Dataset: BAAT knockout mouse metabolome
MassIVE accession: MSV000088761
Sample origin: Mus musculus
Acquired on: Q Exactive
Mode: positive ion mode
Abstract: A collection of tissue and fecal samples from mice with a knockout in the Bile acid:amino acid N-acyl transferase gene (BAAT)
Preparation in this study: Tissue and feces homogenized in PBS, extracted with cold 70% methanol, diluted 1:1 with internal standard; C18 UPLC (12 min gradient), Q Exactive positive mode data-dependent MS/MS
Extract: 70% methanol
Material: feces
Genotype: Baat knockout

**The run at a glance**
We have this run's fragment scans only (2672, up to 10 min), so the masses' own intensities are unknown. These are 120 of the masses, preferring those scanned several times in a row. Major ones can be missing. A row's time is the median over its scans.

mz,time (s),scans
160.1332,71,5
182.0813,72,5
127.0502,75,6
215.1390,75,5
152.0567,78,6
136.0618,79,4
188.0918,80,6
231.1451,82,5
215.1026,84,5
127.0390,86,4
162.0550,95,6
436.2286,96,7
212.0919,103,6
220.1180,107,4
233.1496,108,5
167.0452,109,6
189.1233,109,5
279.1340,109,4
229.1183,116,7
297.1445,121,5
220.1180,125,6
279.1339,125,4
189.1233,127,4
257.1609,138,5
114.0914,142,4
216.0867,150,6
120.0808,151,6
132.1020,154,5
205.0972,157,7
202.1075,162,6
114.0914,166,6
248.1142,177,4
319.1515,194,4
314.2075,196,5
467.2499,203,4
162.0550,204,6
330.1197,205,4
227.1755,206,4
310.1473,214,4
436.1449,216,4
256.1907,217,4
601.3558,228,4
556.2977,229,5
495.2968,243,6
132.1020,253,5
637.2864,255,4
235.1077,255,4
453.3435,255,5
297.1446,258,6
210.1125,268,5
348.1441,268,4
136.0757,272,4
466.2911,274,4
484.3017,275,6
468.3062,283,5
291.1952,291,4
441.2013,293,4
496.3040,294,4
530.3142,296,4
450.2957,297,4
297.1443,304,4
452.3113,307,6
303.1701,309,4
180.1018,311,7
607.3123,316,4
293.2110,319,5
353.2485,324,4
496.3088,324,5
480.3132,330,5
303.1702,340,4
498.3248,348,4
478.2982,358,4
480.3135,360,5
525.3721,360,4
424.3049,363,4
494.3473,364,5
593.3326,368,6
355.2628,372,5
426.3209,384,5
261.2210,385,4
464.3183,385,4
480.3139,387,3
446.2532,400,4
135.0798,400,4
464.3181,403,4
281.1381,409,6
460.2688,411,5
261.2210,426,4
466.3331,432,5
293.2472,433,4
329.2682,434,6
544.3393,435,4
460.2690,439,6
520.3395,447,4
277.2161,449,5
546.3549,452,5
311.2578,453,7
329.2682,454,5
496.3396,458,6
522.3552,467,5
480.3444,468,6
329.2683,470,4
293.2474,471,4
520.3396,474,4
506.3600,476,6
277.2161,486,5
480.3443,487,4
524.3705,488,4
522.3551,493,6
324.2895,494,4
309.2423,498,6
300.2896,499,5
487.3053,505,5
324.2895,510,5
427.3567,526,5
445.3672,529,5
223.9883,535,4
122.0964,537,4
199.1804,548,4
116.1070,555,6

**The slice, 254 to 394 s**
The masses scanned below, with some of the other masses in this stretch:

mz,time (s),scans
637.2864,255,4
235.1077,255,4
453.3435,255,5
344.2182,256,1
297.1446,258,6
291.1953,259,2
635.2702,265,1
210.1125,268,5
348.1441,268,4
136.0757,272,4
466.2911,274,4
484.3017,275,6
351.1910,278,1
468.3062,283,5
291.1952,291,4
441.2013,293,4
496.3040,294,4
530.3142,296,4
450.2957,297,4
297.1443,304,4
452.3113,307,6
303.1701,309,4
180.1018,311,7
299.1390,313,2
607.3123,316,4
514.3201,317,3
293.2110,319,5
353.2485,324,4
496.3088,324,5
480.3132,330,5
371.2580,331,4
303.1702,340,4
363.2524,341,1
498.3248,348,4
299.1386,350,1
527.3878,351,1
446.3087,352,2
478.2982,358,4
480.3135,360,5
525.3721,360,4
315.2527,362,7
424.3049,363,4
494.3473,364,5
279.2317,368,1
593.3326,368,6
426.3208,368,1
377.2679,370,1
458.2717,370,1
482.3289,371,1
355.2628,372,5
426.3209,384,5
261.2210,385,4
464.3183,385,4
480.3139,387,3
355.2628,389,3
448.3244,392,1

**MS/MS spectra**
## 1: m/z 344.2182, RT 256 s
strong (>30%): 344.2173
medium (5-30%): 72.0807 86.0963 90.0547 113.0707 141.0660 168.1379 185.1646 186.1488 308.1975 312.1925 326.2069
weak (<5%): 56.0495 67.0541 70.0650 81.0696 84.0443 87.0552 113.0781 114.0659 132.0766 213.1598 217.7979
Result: Likely formula C16H29N3O5 ([M+H]+, ion C16H30N3O5+). Confidence 0.70.
Peaks: 56.0495 = C3H6N+ | 67.0541 = C5H7+ | 70.0650 = C4H8N+ | 72.0807 = C4H10N+ | 81.0696 = C6H9+ | 84.0443 = C4H6NO+ | 86.0963 = C5H12N+ | 87.0552 = C3H7N2O+ | 90.0547 = C3H8NO2+ | 113.0707 = C5H9N2O+ | 114.0659 = C4H8N3O+ | 132.0766 = C4H10N3O2+ | 141.0660 = C6H9N2O2+ | 168.1379 = C10H18NO+ | 185.1646 = C10H21N2O+ | 186.1488 = C10H20NO2+ | 213.1598 = C11H21N2O2+ | 308.1975 = C16H26N3O3+ (loss of 2 H2O) | 312.1925 = C15H26N3O4+ (loss of CH4O) | 326.2069 = C16H28N3O4+ (loss of H2O) | 344.2173 = C16H30N3O5+ precursor

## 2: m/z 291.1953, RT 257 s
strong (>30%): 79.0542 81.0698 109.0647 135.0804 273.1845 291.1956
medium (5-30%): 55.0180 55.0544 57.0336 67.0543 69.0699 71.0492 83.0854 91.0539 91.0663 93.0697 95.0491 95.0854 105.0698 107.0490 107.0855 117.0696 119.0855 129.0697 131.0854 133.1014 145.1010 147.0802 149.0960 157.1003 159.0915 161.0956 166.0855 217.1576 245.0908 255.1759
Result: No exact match. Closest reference: 12,15-dihydroxy-7-methyl-8-oxabicyclo[11.3.0]hexadeca-2,10-dien-9-one, CC1CCCC=CC2CC(O)CC2C(O)C=CC(=O)O1 ([M+H-H2O]+ 263.1642), shifted by +28.0313 (+C2H4). Ion formula C18H27O3+. The formula is firmer than the structure.
Peaks: 55.0544 = C4H7+ | 67.0543 = C5H7+ | 69.0699 = C5H9+ | 79.0542 = C6H7+ | 81.0698 = C6H9+ | 83.0854 = C6H11+ | 91.0539 = C7H7+ | 93.0697 = C7H9+ | 95.0491 = C6H7O+ | 95.0854 = C7H11+ | 105.0698 = C8H9+ | 107.0490 = C7H7O+ | 107.0855 = C8H11+ | 109.0647 = C7H9O+ | 117.0696 = C9H9+ | 119.0855 = C9H11+ | 129.0697 = C10H9+ | 131.0854 = C10H11+ | 133.1014 = C10H13+ | 135.0804 = C9H11O+ | 145.1010 = C11H13+ | 147.0802 = C10H11O+ | 149.0960 = C10H13O+ | 157.1003 = C12H13+ | 161.0956 = C11H13O+ | 217.1576 = C15H21O+ (loss of C3H6O2) | 273.1845 = C18H25O2+ (loss of H2O) | 291.1956 = C18H27O3+ precursor

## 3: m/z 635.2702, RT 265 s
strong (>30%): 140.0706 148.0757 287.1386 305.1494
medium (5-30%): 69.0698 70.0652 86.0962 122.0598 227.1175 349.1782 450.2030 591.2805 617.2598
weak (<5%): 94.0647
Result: Likely formula C33H38N4O9 ([M+H]+, ion C33H39N4O9+). Confidence 0.95. Class: Tetrapyrroles and derivatives.
Peaks: 69.0698 = C5H9+ | 70.0652 = C4H8N+ | 86.0962 = C5H12N+ | 94.0647 = C6H8N+ | 122.0598 = C7H8NO+ | 140.0706 = C7H10NO2+ | 148.0757 = C9H10NO+ | 227.1175 = C14H15N2O+ | 287.1386 = C16H19N2O3+ | 305.1494 = C16H21N2O4+ | 450.2030 = C25H28N3O5+ | 591.2805 = C32H39N4O7+ (loss of CO2) | 617.2598 = C33H37N4O8+ (loss of H2O)

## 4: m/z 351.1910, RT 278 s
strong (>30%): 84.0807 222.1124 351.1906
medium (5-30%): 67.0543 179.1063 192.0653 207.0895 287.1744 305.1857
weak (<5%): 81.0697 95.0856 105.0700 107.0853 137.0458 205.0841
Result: Likely formula C18H26N2O5 ([M+H]+, ion C18H27N2O5+). Confidence 0.73.
Peaks: 67.0543 = C5H7+ | 81.0697 = C6H9+ | 84.0807 = C5H10N+ | 95.0856 = C7H11+ | 105.0700 = C8H9+ | 107.0853 = C8H11+ | 179.1063 = C11H15O2+ | 192.0653 = C10H10NO3+ | 222.1124 = C12H16NO3+ | 287.1744 = C17H23N2O2+ (loss of CH2O2 + H2O) | 305.1857 = C17H25N2O3+ (loss of CH2O2) | 351.1906 = C18H27N2O5+ precursor

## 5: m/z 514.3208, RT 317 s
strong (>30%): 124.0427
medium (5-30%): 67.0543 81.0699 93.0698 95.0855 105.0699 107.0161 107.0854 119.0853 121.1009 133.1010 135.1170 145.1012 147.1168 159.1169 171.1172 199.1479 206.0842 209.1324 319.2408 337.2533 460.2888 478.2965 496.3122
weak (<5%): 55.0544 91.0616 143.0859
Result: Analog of (((3a,7a,22S)-3,7,22-trihydroxy-24-oxocholan-24-yl)amino)ethanesulfonic acid (CC(CC(O)C(=O)NCCS(=O)(=O)O)C1CCC2C3C(O)CC4CC(O)CCC4(C)C3CCC12C); mass difference -1.9793, +CH2 -O. Formula C27H47NO6S, [M+H]+. The link is tentative.
Peaks: 55.0544 = C4H7+ | 67.0543 = C5H7+ | 81.0699 = C6H9+ | 93.0698 = C7H9+ | 95.0855 = C7H11+ | 105.0699 = C8H9+ | 107.0854 = C8H11+ | 119.0853 = C9H11+ | 121.1009 = C9H13+ | 124.0427 = C3H10NO2S+ | 133.1010 = C10H13+ | 135.1170 = C10H15+ | 143.0859 = C11H11+ | 145.1012 = C11H13+ | 147.1168 = C11H15+ | 159.1169 = C12H15+ | 171.1172 = C13H15+ | 199.1479 = C15H19+ | 206.0842 = C8H16NO3S+ | 209.1324 = C16H17+ | 319.2408 = C24H31+ | 337.2533 = C24H33O+

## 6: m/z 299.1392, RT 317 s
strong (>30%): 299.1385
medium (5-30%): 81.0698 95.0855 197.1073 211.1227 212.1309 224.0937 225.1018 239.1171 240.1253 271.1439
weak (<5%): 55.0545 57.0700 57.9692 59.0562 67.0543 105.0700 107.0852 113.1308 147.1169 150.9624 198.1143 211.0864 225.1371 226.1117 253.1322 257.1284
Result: Ion formula C17H19N2O3+; adduct and structure open. Confidence 0.99.
Peaks: 55.0545 = C4H7+ | 57.0700 = C4H9+ | 67.0543 = C5H7+ | 81.0698 = C6H9+ | 95.0855 = C7H11+ | 105.0700 = C8H9+ | 107.0852 = C8H11+ | 147.1169 = C11H15+ | 197.1073 = C13H13N2+ | 198.1143 = C13H14N2+• | 211.0864 = C13H11N2O+ (loss of C4H8O2) | 211.1227 = C14H15N2+ (loss of C3H4O3) | 212.1309 = C14H16N2+• | 224.0937 = C14H12N2O+• | 225.1018 = C14H13N2O+ (loss of C3H6O2) | 239.1171 = C15H15N2O+ (loss of C2H4O2) | 240.1253 = C15H16N2O+• | 257.1284 = C15H17N2O2+ (loss of C2H2O) | 271.1439 = C16H19N2O2+ (loss of CO) | 299.1385 = C17H19N2O3+ precursor

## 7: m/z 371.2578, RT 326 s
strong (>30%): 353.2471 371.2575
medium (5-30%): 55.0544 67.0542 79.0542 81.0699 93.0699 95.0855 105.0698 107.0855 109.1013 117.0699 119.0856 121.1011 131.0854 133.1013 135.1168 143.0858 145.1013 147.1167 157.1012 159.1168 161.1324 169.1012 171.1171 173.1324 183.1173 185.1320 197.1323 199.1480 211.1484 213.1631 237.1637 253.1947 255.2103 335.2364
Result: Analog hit: Resibufogenin | CC12CCC(O)CC1CCC1C2CCC2(C)C(c3ccc(=O)oc3)CC3OC312 | [M+H]+ | delta -13.9793 | +H2 -O. Formula C24H34O3, [M+H]+. Probably a carbonyl reduced to CH2; the site is not known. The link is tentative.
Peaks: 67.0542 = C5H7+ | 79.0542 = C6H7+ | 81.0699 = C6H9+ | 93.0699 = C7H9+ | 95.0855 = C7H11+ | 105.0698 = C8H9+ | 107.0855 = C8H11+ | 109.1013 = C8H13+ | 117.0699 = C9H9+ | 119.0856 = C9H11+ | 121.1011 = C9H13+ | 131.0854 = C10H11+ | 133.1013 = C10H13+ | 135.1168 = C10H15+ | 143.0858 = C11H11+ | 145.1013 = C11H13+ | 147.1167 = C11H15+ | 157.1012 = C12H13+ | 159.1168 = C12H15+ | 161.1324 = C12H17+ | 169.1012 = C13H13+ | 171.1171 = C13H15+ | 173.1324 = C13H17+ | 185.1320 = C14H17+ | 197.1323 = C15H17+ | 199.1480 = C15H19+ | 253.1947 = C19H25+ | 255.2103 = C19H27+ | 335.2364 = C24H31O+ (loss of 2 H2O) | 353.2471 = C24H33O2+ (loss of H2O) | 371.2575 = C24H35O3+ precursor

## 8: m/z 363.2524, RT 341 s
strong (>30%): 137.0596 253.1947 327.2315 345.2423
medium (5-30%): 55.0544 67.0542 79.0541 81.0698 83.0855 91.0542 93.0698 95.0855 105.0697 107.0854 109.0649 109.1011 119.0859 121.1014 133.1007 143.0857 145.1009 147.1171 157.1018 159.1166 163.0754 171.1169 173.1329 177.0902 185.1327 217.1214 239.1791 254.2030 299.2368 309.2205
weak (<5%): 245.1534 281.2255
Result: Ion formula C22H35O4+; adduct and structure open. Confidence 0.99. Class: Steroids and steroid derivatives.
Ranked candidates: 0.41 Bisnorcholic acid, CC(C(=O)O)C1CCC2C3C(O)CC4CC(O)CCC4(C)C3CC(O)C12C as [M+H-H2O]+ | 0.12 Dinoravicholic acid, CC(C(=O)O)C1C(O)CC2C3C(O)CC4CC(O)CCC4(C)C3CCC21C as [M+H-H2O]+ | 0.04 CC1C(=O)OC2CC3C4CCC5CC(O)CCC5(C)C4CC(O)C3(C)C21 as [M+H]+ | 0.43 none of these
Peaks: 55.0544 = C4H7+ | 67.0542 = C5H7+ | 79.0541 = C6H7+ | 81.0698 = C6H9+ | 83.0855 = C6H11+ | 91.0542 = C7H7+ | 93.0698 = C7H9+ | 95.0855 = C7H11+ | 105.0697 = C8H9+ | 107.0854 = C8H11+ | 109.0649 = C7H9O+ | 109.1011 = C8H13+ | 119.0859 = C9H11+ | 121.1014 = C9H13+ | 133.1007 = C10H13+ | 137.0596 = C8H9O2+ | 143.0857 = C11H11+ | 145.1009 = C11H13+ | 147.1171 = C11H15+ | 157.1018 = C12H13+ | 159.1166 = C12H15+ | 163.0754 = C10H11O2+ | 171.1169 = C13H15+ | 173.1329 = C13H17+ | 177.0902 = C11H13O2+ | 185.1327 = C14H17+ | 217.1214 = C14H17O2+ | 245.1534 = C16H21O2+ | 253.1947 = C19H25+ | 281.2255 = C21H29+ | 299.2368 = C21H31O+ (loss of CH2O2 + H2O) | 309.2205 = C22H29O+ (loss of 3 H2O) | 327.2315 = C22H31O2+ (loss of 2 H2O) | 345.2423 = C22H33O3+ (loss of H2O)

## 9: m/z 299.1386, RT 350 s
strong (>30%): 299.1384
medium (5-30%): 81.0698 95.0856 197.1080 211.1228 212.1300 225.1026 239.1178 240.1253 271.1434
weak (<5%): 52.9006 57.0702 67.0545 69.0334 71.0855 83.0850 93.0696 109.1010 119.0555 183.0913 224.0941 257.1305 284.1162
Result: Likely formula C17H18N2O3 ([M+H]+, ion C17H19N2O3+). Confidence 0.93.
Peaks: 57.0702 = C4H9+ | 67.0545 = C5H7+ | 69.0334 = C4H5O+ | 71.0855 = C5H11+ | 81.0698 = C6H9+ | 83.0850 = C6H11+ | 93.0696 = C7H9+ | 95.0856 = C7H11+ | 109.1010 = C8H13+ | 183.0913 = C12H11N2+ | 197.1080 = C13H13N2+ | 211.1228 = C14H15N2+ (loss of C3H4O3) | 212.1300 = C14H16N2+• | 224.0941 = C14H12N2O+• | 225.1026 = C14H13N2O+ (loss of C3H6O2) | 239.1178 = C15H15N2O+ (loss of C2H4O2) | 240.1253 = C15H16N2O+• | 271.1434 = C16H19N2O2+ (loss of CO) | 284.1162 = C16H16N2O3+• | 299.1384 = C17H19N2O3+ precursor

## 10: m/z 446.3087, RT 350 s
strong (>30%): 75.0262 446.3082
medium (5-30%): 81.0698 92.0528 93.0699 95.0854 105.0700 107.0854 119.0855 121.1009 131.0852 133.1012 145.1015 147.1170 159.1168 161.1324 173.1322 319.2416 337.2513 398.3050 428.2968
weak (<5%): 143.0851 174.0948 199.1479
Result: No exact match. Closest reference: Met-bMCA, CSCCC(NC(=O)CCC(C)C1CCC2C3C(O)C(O)C4CC(O)CCC4(C)C3CCC12C)C(=O)O ([M+H-2H2O]+ 504.3142), shifted by -58.0055 (-C2H2O2). That gives C27H44NO2S+. The link is tentative.
Peaks: 75.0262 = C3H7S+ | 81.0698 = C6H9+ | 92.0528 = C3H10NS+ | 95.0854 = C7H11+ | 105.0700 = C8H9+ | 107.0854 = C8H11+ | 119.0855 = C9H11+ | 121.1009 = C9H13+ | 131.0852 = C10H11+ | 133.1012 = C10H13+ | 145.1015 = C11H13+ | 147.1170 = C11H15+ | 159.1168 = C12H15+ | 161.1324 = C12H17+ | 173.1322 = C13H17+ | 174.0948 = C8H16NOS+ | 199.1479 = C15H19+ | 319.2416 = C24H31+ | 337.2513 = C24H33O+ | 398.3050 = C26H40NO2+ (loss of CH4S) | 428.2968 = C27H42NOS+ (loss of H2O) | 446.3082 = C27H44NO2S+ precursor

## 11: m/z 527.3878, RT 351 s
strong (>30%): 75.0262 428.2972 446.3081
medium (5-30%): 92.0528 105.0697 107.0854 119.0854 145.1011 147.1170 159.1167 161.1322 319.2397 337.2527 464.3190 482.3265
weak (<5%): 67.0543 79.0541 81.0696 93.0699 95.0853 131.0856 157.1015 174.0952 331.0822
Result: Best ion formula, uncertain: C29H55N2O4S+. Confidence 0.76. Class: Steroids and steroid derivatives.
Peaks: 67.0543 = C5H7+ | 75.0262 = C3H7S+ | 79.0541 = C6H7+ | 81.0696 = C6H9+ | 92.0528 = C3H10NS+ | 93.0699 = C7H9+ | 95.0853 = C7H11+ | 105.0697 = C8H9+ | 107.0854 = C8H11+ | 119.0854 = C9H11+ | 131.0856 = C10H11+ | 145.1011 = C11H13+ | 147.1170 = C11H15+ | 157.1015 = C12H13+ | 159.1167 = C12H15+ | 161.1322 = C12H17+ | 174.0952 = C8H16NOS+ | 337.2527 = C16H37N2O3S+ | 428.2972 = C27H42NOS+ | 446.3081 = C27H44NO2S+ | 464.3190 = C27H46NO3S+

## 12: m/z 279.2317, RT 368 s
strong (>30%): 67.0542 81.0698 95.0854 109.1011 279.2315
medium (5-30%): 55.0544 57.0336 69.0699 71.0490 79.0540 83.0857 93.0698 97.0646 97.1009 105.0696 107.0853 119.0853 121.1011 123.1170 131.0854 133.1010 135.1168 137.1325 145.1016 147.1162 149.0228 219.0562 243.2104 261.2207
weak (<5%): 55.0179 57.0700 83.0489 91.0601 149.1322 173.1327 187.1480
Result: Ion formula C18H31O2+; adduct and structure open. Confidence 1.00. Class: Fatty Acyls. Possibly formed in the source.
Peaks: 55.0179 = C3H3O+ | 55.0544 = C4H7+ | 57.0336 = C3H5O+ | 57.0700 = C4H9+ | 67.0542 = C5H7+ | 69.0699 = C5H9+ | 71.0490 = C4H7O+ | 79.0540 = C6H7+ | 81.0698 = C6H9+ | 83.0489 = C5H7O+ | 83.0857 = C6H11+ | 93.0698 = C7H9+ | 95.0854 = C7H11+ | 97.0646 = C6H9O+ | 97.1009 = C7H13+ | 105.0696 = C8H9+ | 107.0853 = C8H11+ | 109.1011 = C8H13+ | 119.0853 = C9H11+ | 121.1011 = C9H13+ | 123.1170 = C9H15+ | 131.0854 = C10H11+ | 133.1010 = C10H13+ | 135.1168 = C10H15+ | 137.1325 = C10H17+ | 145.1016 = C11H13+ | 147.1162 = C11H15+ | 149.1322 = C11H17+ | 243.2104 = C18H27+ (loss of 2 H2O) | 261.2207 = C18H29O+ (loss of H2O) | 279.2315 = C18H31O2+ precursor

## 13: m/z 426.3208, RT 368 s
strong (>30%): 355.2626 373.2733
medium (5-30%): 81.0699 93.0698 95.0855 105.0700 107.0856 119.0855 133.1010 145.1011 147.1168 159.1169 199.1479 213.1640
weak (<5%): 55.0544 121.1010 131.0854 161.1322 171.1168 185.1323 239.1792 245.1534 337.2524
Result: C24H40O5, seen as [M+NH4]+. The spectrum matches cholic acid, CC(CCC(=O)O)C1CCC2C3C(O)CC4CC(O)CCC4(C)C3CC(O)C12C (MSI level 2).
Peaks: 55.0544 = C4H7+ | 81.0699 = C6H9+ | 93.0698 = C7H9+ | 95.0855 = C7H11+ | 105.0700 = C8H9+ | 107.0856 = C8H11+ | 119.0855 = C9H11+ | 121.1010 = C9H13+ | 131.0854 = C10H11+ | 133.1010 = C10H13+ | 145.1011 = C11H13+ | 147.1168 = C11H15+ | 159.1169 = C12H15+ | 161.1322 = C12H17+ | 171.1168 = C13H15+ | 185.1323 = C14H17+ | 199.1479 = C15H19+ | 213.1640 = C16H21+ | 337.2524 = C24H33O+ | 355.2626 = C24H35O2+ | 373.2733 = C24H37O3+ (loss of 2 H2O + NH3)

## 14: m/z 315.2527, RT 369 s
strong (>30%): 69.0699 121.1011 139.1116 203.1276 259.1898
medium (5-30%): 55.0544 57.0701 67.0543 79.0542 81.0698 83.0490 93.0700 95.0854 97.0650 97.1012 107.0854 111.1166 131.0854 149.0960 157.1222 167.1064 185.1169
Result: Dibutyl sebacate, C18H34O4, [M+H]+, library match (level 2). SMILES O=C(CCCCCCCCC(=O)OCCCC)OCCCC. (Lipids and lipid-like molecules / Fatty Acyls).
Peaks: 55.0544 = C4H7+ | 57.0701 = C4H9+ from *CCCC | 67.0543 = C5H7+ | 69.0699 = C5H9+ | 79.0542 = C6H7+ | 81.0698 = C6H9+ | 83.0490 = C5H7O+ | 93.0700 = C7H9+ | 95.0854 = C7H11+ | 97.0650 = C6H9O+ | 97.1012 = C7H13+ | 107.0854 = C8H11+ | 111.1166 = C8H15+ | 121.1011 = C9H13+ | 131.0854 = C10H11+ | 139.1116 = C9H15O+ | 149.0960 = C10H13O+ | 157.1222 = C9H17O2+ from *CCCCC(=O)OCCCC | 167.1064 = C10H15O2+ | 185.1169 = C10H17O3+ | 203.1276 = C10H19O4+ | 259.1898 = C14H27O4+ from *OC(=O)CCCCCCCCC(=O)OCCCC

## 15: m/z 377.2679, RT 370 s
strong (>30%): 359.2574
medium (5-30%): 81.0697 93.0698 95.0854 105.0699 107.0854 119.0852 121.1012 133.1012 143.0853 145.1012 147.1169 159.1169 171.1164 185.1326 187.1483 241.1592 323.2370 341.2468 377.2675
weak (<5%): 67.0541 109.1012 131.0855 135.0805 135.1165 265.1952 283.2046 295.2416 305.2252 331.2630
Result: Level 3: related to the [M+H-H2O]+ ion of aphidicolin, CC1(CO)C(O)CCC2(C)C1CCC1CC3CC12CCC3(O)CO, with +C3H4O (+56.0262 Da). Ion formula C23H37O4+. The formula is firmer than the structure.
Peaks: 67.0541 = C5H7+ | 81.0697 = C6H9+ | 93.0698 = C7H9+ | 95.0854 = C7H11+ | 105.0699 = C8H9+ | 107.0854 = C8H11+ | 109.1012 = C8H13+ | 119.0852 = C9H11+ | 121.1012 = C9H13+ | 131.0855 = C10H11+ | 133.1012 = C10H13+ | 135.0805 = C9H11O+ | 135.1165 = C10H15+ | 143.0853 = C11H11+ | 145.1012 = C11H13+ | 147.1169 = C11H15+ | 159.1169 = C12H15+ | 171.1164 = C13H15+ | 185.1326 = C14H17+ | 187.1483 = C14H19+ | 283.2046 = C20H27O+ | 323.2370 = C23H31O+ (loss of 3 H2O) | 341.2468 = C23H33O2+ (loss of 2 H2O) | 359.2574 = C23H35O3+ (loss of H2O) | 377.2675 = C23H37O4+ precursor

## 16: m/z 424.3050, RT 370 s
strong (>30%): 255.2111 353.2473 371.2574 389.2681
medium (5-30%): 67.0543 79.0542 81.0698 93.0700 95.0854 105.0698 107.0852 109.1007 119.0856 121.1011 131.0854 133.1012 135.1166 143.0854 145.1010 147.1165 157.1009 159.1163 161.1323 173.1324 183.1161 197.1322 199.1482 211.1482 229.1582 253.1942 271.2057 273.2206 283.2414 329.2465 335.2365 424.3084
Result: Likely formula C24H38O5 ([M+NH4]+, ion C24H42NO5+). Confidence 0.99. Class: Steroids and steroid derivatives.
Ranked candidates for C24H38O5 [M+NH4]+: 0.05 CC(C(O)CC(=O)O)C1CCC2C3CCC4CC(=O)CCC4(C)C3CC(O)C12C (in silico) | 0.05 CC1(C2C(O)CC3(O)C4CCC5CC(O)CCC5(C)C4CCC23C)COC(=O)C1 | 0.90 none of these
Peaks: 67.0543 = C5H7+ | 79.0542 = C6H7+ | 81.0698 = C6H9+ | 93.0700 = C7H9+ | 95.0854 = C7H11+ | 105.0698 = C8H9+ | 107.0852 = C8H11+ | 109.1007 = C8H13+ | 119.0856 = C9H11+ | 121.1011 = C9H13+ | 131.0854 = C10H11+ | 133.1012 = C10H13+ | 135.1166 = C10H15+ | 143.0854 = C11H11+ | 145.1010 = C11H13+ | 147.1165 = C11H15+ | 157.1009 = C12H13+ | 159.1163 = C12H15+ | 161.1323 = C12H17+ | 173.1324 = C13H17+ | 183.1161 = C14H15+ | 197.1322 = C15H17+ | 199.1482 = C15H19+ | 211.1482 = C16H19+ | 229.1582 = C16H21O+ | 273.2206 = C19H29O+ | 283.2414 = C21H31+ | 329.2465 = C22H33O2+ | 335.2365 = C24H31O+ | 353.2473 = C24H33O2+ | 371.2574 = C24H35O3+ (loss of 2 H2O + NH3) | 389.2681 = C24H37O4+ (loss of H2O + NH3) | 424.3084 = C24H42NO5+ precursor

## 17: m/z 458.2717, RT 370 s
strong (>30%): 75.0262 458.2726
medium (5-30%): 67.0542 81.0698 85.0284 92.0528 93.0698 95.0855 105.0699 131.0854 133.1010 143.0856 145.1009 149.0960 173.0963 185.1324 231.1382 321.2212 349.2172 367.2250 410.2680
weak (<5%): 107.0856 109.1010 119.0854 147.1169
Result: Level 4: C27H39NO3S | [M+H]+.
Peaks: 67.0542 = C5H7+ | 75.0262 = C3H7S+ | 81.0698 = C6H9+ | 85.0284 = C4H5O2+ | 92.0528 = C3H10NS+ | 93.0698 = C7H9+ | 95.0855 = C7H11+ | 105.0699 = C8H9+ | 107.0856 = C8H11+ | 109.1010 = C8H13+ | 119.0854 = C9H11+ | 131.0854 = C10H11+ | 133.1010 = C10H13+ | 143.0856 = C11H11+ | 145.1009 = C11H13+ | 147.1169 = C11H15+ | 149.0960 = C10H13O+ | 173.0963 = C12H13O+ | 185.1324 = C14H17+ | 231.1382 = C15H19O2+ | 321.2212 = C23H29O+ | 349.2172 = C24H29O2+ | 410.2680 = C26H36NO3+ (loss of CH4S) | 458.2726 = C27H40NO3S+ precursor

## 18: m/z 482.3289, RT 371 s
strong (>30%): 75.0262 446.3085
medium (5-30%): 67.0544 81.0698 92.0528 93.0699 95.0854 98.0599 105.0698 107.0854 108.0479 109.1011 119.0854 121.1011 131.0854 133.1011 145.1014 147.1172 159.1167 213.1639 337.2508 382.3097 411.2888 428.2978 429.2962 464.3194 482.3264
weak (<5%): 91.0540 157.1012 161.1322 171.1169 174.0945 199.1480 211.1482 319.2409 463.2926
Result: Likely formula C27H47NO4S ([M+H]+, ion C27H48NO4S+). Confidence 0.96. Class: Steroids and steroid derivatives.
Ranked candidates for C27H47NO4S [M+H]+: 0.45 CSCCNC(=O)CCC(C)C1CCC2C3C(O)CC4CC(O)CCC4(C)C3CC(O)C12C | 0.14 CSCCNC(=O)CCC(C)C1CCC2C3C(O)C(O)C4CC(O)CCC4(C)C3CCC12C | 0.03 CSCCNC(=O)CCC(C)C1C(O)CC2C3C(O)CC4CC(O)CCC4(C)C3CCC21C (in silico) | 0.38 none of these
Peaks: 67.0544 = C5H7+ | 75.0262 = C3H7S+ | 81.0698 = C6H9+ | 91.0540 = C7H7+ | 92.0528 = C3H10NS+ | 93.0699 = C7H9+ | 95.0854 = C7H11+ | 98.0599 = C5H8NO+ | 105.0698 = C8H9+ | 107.0854 = C8H11+ | 108.0479 = C3H10NOS+ | 109.1011 = C8H13+ | 119.0854 = C9H11+ | 121.1011 = C9H13+ | 131.0854 = C10H11+ | 133.1011 = C10H13+ | 145.1014 = C11H13+ | 147.1172 = C11H15+ | 157.1012 = C12H13+ | 159.1167 = C12H15+ | 161.1322 = C12H17+ | 171.1169 = C13H15+ | 174.0945 = C8H16NOS+ | 199.1480 = C15H19+ | 211.1482 = C16H19+ | 213.1639 = C16H21+ | 319.2409 = C24H31+ | 382.3097 = C26H40NO+ | 428.2978 = C27H42NOS+ (loss of 3 H2O) | 446.3085 = C27H44NO2S+ (loss of 2 H2O) | 464.3194 = C27H46NO3S+ (loss of H2O) | 482.3264 = C27H48NO4S+ precursor

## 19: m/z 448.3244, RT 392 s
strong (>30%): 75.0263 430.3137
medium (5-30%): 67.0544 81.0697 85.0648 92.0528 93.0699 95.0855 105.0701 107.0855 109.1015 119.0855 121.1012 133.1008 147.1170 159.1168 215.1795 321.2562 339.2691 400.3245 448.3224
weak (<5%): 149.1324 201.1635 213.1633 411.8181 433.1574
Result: Best ion formula, uncertain: C27H46NO2S+. Confidence 0.55.
Ranked candidates for C27H47NO3S [M+H-H2O]+: 0.41 CSCCNC(=O)CCC(C)C1CCC2C3C(O)CC4CC(O)CCC4(C)C3CCC12C | 0.59 none of these
Peaks: 67.0544 = C5H7+ | 75.0263 = C3H7S+ | 81.0697 = C6H9+ | 85.0648 = C5H9O+ | 92.0528 = C3H10NS+ | 93.0699 = C7H9+ | 95.0855 = C7H11+ | 105.0701 = C8H9+ | 107.0855 = C8H11+ | 109.1015 = C8H13+ | 119.0855 = C9H11+ | 121.1012 = C9H13+ | 133.1008 = C10H13+ | 147.1170 = C11H15+ | 149.1324 = C11H17+ | 159.1168 = C12H15+ | 201.1635 = C15H21+ | 213.1633 = C16H21+ | 215.1795 = C16H23+ | 339.2691 = C24H35O+ | 430.3137 = C27H44NOS+ (loss of H2O) | 448.3224 = C27H46NO2S+ precursor

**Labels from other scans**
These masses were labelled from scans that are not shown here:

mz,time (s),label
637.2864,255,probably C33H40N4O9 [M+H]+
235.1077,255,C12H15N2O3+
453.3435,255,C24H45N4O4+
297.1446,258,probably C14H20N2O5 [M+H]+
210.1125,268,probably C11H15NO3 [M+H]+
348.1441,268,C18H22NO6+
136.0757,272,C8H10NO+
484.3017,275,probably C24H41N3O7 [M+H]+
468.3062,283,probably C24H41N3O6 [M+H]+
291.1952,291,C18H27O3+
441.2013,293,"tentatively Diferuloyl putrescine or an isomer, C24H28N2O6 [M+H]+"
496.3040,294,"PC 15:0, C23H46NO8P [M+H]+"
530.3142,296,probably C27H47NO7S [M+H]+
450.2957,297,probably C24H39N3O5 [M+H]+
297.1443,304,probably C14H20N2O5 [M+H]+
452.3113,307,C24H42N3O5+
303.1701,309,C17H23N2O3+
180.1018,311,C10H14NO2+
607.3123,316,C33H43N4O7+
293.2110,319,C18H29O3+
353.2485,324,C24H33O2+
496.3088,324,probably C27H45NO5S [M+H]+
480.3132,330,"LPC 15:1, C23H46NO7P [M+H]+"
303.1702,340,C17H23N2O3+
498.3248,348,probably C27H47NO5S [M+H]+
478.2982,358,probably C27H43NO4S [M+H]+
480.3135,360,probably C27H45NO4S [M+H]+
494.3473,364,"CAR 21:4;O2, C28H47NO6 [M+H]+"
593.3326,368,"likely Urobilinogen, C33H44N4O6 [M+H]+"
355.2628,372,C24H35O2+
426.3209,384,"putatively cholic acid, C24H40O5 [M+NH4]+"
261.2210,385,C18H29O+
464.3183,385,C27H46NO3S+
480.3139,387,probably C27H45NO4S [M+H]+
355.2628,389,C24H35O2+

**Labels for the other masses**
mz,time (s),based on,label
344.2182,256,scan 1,probably C16H29N3O5 [M+H]+
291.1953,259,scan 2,C18H27O3+
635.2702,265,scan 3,probably C33H38N4O9 [M+H]+
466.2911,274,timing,probably [M+H-H2O]+ of the molecule that gives 484.3017 (C24H41N3O7)
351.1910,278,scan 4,probably C18H26N2O5 [M+H]+
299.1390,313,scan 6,C17H19N2O3+
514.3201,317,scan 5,probably C27H47NO6S [M+H]+
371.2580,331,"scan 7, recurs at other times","probably C24H34O3 [M+H]+ (perhaps background, or a peak's tail)"
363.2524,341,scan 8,C22H35O4+
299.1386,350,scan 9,probably C17H18N2O3 [M+H]+
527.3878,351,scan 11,tentatively C29H55N2O4S+
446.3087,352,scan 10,C27H44NO2S+
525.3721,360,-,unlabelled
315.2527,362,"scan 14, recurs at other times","putatively Dibutyl sebacate, C18H34O4 [M+H]+, usually a lab contaminant (perhaps background, or a peak's tail)"
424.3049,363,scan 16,probably C24H38O5 [M+NH4]+
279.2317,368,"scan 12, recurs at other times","C18H31O2+ (perhaps background, or a peak's tail)"
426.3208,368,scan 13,"putatively cholic acid, C24H40O5 [M+NH4]+"
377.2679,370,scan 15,C23H37O4+
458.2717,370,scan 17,probably C27H39NO3S [M+H]+
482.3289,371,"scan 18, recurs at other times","probably C27H47NO4S [M+H]+ (perhaps background, or a peak's tail)"
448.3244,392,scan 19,tentatively C27H46NO2S+

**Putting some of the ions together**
- At 275 s, 2 masses probably come from one molecule, C24H41N3O7: 484.3017 [M+H]+ and 466.2911 [M+H-H2O]+.